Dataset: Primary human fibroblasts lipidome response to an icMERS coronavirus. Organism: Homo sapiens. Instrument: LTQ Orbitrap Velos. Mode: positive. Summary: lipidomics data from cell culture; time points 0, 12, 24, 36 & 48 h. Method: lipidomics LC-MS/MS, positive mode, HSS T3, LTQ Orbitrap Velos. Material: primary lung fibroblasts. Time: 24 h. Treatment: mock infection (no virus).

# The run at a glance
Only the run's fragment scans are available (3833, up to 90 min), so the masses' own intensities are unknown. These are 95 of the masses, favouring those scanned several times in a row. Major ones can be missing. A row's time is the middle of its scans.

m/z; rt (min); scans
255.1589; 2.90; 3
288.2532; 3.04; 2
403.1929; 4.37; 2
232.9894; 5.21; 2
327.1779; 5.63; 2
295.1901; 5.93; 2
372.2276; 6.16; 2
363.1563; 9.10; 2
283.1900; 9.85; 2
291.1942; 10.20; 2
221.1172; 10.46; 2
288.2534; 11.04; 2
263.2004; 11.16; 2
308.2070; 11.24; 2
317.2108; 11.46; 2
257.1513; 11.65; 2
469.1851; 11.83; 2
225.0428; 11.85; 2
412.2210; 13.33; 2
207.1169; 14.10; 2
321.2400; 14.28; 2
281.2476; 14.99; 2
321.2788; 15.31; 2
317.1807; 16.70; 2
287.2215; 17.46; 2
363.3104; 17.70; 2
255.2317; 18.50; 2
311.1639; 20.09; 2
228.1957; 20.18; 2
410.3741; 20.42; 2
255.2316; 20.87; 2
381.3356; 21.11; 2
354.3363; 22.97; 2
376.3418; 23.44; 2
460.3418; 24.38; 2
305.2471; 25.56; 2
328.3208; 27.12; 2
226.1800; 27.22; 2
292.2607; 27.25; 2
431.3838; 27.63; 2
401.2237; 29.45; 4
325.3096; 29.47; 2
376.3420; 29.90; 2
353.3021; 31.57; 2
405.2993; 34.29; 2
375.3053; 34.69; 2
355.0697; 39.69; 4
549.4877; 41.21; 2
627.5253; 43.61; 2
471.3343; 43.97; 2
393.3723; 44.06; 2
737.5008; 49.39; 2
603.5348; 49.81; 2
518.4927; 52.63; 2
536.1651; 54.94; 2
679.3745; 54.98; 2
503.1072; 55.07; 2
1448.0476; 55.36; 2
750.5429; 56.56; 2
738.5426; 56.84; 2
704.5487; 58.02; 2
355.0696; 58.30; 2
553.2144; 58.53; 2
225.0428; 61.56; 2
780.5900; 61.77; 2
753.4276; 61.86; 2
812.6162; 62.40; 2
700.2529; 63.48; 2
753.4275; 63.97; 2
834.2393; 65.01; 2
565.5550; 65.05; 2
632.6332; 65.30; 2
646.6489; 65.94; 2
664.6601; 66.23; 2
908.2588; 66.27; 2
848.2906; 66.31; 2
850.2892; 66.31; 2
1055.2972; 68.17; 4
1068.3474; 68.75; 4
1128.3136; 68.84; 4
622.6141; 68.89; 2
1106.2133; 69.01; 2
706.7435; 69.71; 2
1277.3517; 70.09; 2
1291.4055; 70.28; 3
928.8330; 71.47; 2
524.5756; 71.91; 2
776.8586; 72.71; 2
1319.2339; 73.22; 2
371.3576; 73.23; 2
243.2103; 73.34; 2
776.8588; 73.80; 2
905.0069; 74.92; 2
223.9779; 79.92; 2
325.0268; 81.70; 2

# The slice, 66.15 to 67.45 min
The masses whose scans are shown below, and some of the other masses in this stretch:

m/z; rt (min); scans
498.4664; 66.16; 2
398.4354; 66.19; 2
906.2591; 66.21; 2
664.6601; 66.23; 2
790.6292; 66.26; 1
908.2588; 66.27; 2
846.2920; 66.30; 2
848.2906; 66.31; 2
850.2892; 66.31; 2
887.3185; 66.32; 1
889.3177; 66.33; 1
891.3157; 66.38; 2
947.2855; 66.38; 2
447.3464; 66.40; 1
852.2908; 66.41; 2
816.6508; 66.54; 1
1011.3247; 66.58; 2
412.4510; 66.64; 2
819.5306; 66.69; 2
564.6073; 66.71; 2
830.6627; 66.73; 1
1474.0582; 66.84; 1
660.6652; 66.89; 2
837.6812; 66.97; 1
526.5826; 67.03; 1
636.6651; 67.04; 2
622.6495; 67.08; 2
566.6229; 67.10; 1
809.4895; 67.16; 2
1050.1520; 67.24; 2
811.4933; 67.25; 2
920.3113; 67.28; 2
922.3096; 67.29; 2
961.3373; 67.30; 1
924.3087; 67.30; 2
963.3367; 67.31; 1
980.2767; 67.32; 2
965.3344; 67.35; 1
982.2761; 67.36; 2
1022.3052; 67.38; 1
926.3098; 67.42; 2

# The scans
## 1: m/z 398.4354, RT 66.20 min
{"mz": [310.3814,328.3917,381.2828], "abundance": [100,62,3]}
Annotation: Ion formula probably C26H56NO+. Some main peaks are unassigned, so the spectrum may be mixed.

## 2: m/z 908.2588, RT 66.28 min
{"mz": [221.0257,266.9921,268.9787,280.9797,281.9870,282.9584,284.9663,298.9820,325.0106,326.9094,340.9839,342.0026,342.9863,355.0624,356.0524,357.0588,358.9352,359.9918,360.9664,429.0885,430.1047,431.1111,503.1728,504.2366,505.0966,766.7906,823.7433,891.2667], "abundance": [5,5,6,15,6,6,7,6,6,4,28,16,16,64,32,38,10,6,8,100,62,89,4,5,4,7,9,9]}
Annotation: Likely siloxane background ion. A better scan would help confirm this. (p = 0.93)

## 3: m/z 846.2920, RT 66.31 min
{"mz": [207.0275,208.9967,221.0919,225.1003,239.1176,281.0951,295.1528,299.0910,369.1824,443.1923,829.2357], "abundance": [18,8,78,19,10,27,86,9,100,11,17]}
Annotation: Likely siloxane background ion. A better scan would help confirm this. (p = 0.93)

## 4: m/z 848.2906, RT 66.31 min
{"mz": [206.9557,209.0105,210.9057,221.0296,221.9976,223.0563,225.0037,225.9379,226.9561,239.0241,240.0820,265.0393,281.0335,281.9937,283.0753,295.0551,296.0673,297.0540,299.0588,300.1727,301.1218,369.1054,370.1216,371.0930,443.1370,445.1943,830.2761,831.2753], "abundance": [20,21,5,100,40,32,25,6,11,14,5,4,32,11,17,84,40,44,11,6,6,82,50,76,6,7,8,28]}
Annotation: Likely siloxane background ion. A better scan would help confirm this. (p = 0.93)

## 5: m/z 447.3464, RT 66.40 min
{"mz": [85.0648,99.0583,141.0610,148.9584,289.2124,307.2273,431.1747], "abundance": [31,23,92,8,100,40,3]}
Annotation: Ion formula probably C28H47O4+. Some main peaks are unassigned, so the spectrum may be mixed.

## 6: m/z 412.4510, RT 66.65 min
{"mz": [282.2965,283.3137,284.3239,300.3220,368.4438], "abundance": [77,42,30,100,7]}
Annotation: Ion formula C27H58NO+; adduct and structure open. A better scan would help confirm this. Some main peaks are unassigned, so the spectrum may be mixed.

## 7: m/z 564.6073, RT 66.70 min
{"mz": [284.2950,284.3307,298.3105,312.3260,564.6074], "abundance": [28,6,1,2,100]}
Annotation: Ion formula probably C38H78NO+. (p = 0.59).
Ranked candidates for C38H77NO [M+H]+:
- CCCCCCCCCCCCCCCCCCCCNC(=O)CCCCCCCCCCCCCCCCC (in silico) (0.10)
- not listed (0.90)
Peaks:
- m/z 564.6074 C38H78NO+ (precursor)
- m/z 312.3260 C20H42NO+
- m/z 284.3307 C19H42N+
- m/z 284.2950 C18H38NO+

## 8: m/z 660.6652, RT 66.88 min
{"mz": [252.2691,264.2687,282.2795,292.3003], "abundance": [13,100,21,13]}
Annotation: Fragments are those of a ceramide. Mass fits Cer 18:1;O2/26:0, C44H87NO3, as [M+H-H2O]+.
Peaks:
- m/z 292.3003 C20H38N+
- m/z 282.2795 C18H36NO+
- m/z 264.2687 C18H34N+
- m/z 252.2691 C17H34N+

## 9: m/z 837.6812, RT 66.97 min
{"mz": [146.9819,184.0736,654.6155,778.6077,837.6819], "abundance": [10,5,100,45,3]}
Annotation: Probably SM 42:1;O2, C47H95N2O6P, as [M+Na]+. (p = 0.83).
Peaks:
- m/z 837.6819 C47H95N2NaO6P+ (precursor)
- m/z 778.6077 C44H86NNaO6P+ (C3H9N lost)
- m/z 146.9819 C2H5NaO4P+

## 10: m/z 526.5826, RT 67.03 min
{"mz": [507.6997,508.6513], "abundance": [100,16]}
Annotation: Likely inorganic or metal-containing ion. (p = 0.80)

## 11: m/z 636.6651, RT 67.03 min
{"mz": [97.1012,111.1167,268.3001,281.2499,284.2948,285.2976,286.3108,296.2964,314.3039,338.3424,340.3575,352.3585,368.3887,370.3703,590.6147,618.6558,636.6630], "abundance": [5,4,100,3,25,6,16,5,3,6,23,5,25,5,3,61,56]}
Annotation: C42H86NO2+; most likely C42H85NO2 as [M+H]+. No structure assigned. (p = 0.98).
Ranked candidates for C42H85NO2 [M+H]+:
- N-[(2S,3R)-3-hydroxyoctadecan-2-yl]tetracosanamide, CCCCCCCCCCCCCCCCCCCCCCCC(=O)NC(C)C(O)CCCCCCCCCCCCCCC (0.12)
- CCCCCCCCCCCCCCCCCCCCCCCC(=O)NCCC(O)CCCCCCCCCCCCCCC (in silico) (0.05)
- N-(1-hydroxyoctadecan-2-yl)tetracosanamide, CCCCCCCCCCCCCCCCCCCCCCCC(=O)NC(CO)CCCCCCCCCCCCCCCC (0.03)
- not listed (0.80)
Peaks:
- m/z 636.6630 C42H86NO2+ (precursor)
- m/z 618.6558 C42H84NO+ (H2O lost)
- m/z 368.3887 C24H50NO+
- m/z 352.3585 C23H46NO+
- m/z 340.3575 C22H46NO+
- m/z 338.3424 C22H44NO+
- m/z 286.3108 C18H40NO+
- m/z 284.2948 C18H38NO+
- m/z 268.3001 C18H38N+
- m/z 97.1012 C7H13+

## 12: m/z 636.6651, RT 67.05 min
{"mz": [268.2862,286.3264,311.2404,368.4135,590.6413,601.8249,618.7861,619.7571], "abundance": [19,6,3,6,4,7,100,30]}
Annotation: Ion formula probably C42H86NO2+. Some main peaks are unassigned, so the spectrum may be mixed.

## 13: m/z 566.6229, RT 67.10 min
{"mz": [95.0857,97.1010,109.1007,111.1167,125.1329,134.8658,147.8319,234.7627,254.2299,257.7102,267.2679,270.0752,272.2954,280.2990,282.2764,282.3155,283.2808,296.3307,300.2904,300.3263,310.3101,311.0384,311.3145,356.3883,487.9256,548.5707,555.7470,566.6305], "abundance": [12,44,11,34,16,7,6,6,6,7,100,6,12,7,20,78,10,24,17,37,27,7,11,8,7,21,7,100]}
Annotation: Tentative formulas, best first: C38H80NO+ 0.81. If right, neutral C38H79NO, [M+H]+. Assuming C38H80NO+: assigned ions: 356.3883 C23H50NO+, 300.3263 C19H42NO+, 296.3307 C20H42N+, 282.3155 C19H40N+, 280.2990 C19H38N+, 272.2954 C17H38NO+, 267.2679 C18H35O+, 125.1329 C9H17+, 111.1167 C8H15+, 109.1007 C8H13+, 97.1010 C7H13+, 95.0857 C7H11+.

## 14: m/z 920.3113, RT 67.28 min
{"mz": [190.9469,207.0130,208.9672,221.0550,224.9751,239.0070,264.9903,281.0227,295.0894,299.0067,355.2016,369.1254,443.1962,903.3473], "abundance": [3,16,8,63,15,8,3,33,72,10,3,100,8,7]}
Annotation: Likely siloxane background ion. A better scan would help confirm this. (p = 0.93)

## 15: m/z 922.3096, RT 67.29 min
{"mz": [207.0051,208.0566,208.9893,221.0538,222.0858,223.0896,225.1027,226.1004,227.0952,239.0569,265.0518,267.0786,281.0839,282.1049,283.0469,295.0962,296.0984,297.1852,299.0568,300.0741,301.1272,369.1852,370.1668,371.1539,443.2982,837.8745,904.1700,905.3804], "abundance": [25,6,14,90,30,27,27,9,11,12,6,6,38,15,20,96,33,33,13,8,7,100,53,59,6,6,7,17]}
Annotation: Likely siloxane background ion. A better scan would help confirm this. (p = 0.93)

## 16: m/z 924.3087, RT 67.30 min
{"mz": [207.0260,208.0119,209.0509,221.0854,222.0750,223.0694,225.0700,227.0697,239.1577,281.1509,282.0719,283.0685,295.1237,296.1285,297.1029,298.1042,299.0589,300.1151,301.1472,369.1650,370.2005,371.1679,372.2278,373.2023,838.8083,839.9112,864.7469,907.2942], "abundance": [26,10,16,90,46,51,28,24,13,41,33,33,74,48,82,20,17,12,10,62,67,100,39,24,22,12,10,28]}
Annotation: Likely siloxane background ion. A better scan would help confirm this. (p = 0.93)

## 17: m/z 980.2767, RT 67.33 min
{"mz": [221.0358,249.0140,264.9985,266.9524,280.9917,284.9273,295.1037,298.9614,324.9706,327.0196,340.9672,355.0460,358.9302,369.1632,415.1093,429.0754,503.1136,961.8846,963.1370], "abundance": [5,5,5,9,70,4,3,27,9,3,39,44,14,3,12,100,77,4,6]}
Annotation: Likely siloxane background ion. A better scan would help confirm this. (p = 0.93)

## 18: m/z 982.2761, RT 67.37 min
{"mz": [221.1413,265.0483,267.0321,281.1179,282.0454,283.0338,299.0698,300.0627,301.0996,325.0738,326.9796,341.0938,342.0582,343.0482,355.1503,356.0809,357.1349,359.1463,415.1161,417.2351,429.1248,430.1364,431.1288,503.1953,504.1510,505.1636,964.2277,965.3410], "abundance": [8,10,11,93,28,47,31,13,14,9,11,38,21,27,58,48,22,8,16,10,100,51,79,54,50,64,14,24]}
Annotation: Likely siloxane background ion. A better scan would help confirm this. (p = 0.93)

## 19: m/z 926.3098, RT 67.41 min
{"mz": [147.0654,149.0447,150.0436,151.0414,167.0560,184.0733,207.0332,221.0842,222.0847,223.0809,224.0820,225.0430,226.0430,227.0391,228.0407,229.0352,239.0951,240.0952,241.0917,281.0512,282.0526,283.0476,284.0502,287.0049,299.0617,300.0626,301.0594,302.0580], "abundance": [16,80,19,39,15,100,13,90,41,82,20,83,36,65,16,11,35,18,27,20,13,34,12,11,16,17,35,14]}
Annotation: No annotation.

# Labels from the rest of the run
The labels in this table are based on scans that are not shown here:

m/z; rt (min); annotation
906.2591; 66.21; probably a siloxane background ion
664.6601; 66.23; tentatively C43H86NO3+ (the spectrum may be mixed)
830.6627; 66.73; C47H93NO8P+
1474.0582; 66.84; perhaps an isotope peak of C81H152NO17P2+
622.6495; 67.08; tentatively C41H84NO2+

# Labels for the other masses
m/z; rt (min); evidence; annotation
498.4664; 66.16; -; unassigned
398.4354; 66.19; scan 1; tentatively C26H56NO+ (the spectrum may be mixed)
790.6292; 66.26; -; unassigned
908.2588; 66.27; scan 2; probably a siloxane background ion
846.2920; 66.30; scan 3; probably a siloxane background ion
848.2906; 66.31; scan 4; probably a siloxane background ion
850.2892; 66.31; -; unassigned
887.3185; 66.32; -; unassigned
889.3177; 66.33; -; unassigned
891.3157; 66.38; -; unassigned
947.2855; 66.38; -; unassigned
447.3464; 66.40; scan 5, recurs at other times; tentatively C28H47O4+ (the spectrum may be mixed) (perhaps background, or a peak's tail)
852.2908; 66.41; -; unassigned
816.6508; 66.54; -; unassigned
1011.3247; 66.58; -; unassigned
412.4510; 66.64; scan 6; probably C27H58NO+ (the spectrum may be mixed)
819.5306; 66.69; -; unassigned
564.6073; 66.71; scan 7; tentatively C38H78NO+
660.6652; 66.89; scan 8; Cer 18:1;O2/26:0, C44H87NO3 [M+H-H2O]+
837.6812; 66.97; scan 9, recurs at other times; likely SM 42:1;O2, C47H95N2O6P [M+Na]+ (perhaps background, or a peak's tail)
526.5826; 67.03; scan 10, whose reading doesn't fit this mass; unassigned
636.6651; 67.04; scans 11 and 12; probably C42H85NO2 [M+H]+
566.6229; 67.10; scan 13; unassigned
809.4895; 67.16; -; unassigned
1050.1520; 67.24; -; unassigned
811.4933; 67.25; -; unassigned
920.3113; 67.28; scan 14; probably a siloxane background ion
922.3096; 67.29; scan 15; probably a siloxane background ion
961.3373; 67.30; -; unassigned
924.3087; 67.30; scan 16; probably a siloxane background ion
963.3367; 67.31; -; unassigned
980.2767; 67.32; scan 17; probably a siloxane background ion
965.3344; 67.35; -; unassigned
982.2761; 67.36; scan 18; probably a siloxane background ion
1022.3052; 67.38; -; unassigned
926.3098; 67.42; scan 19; unassigned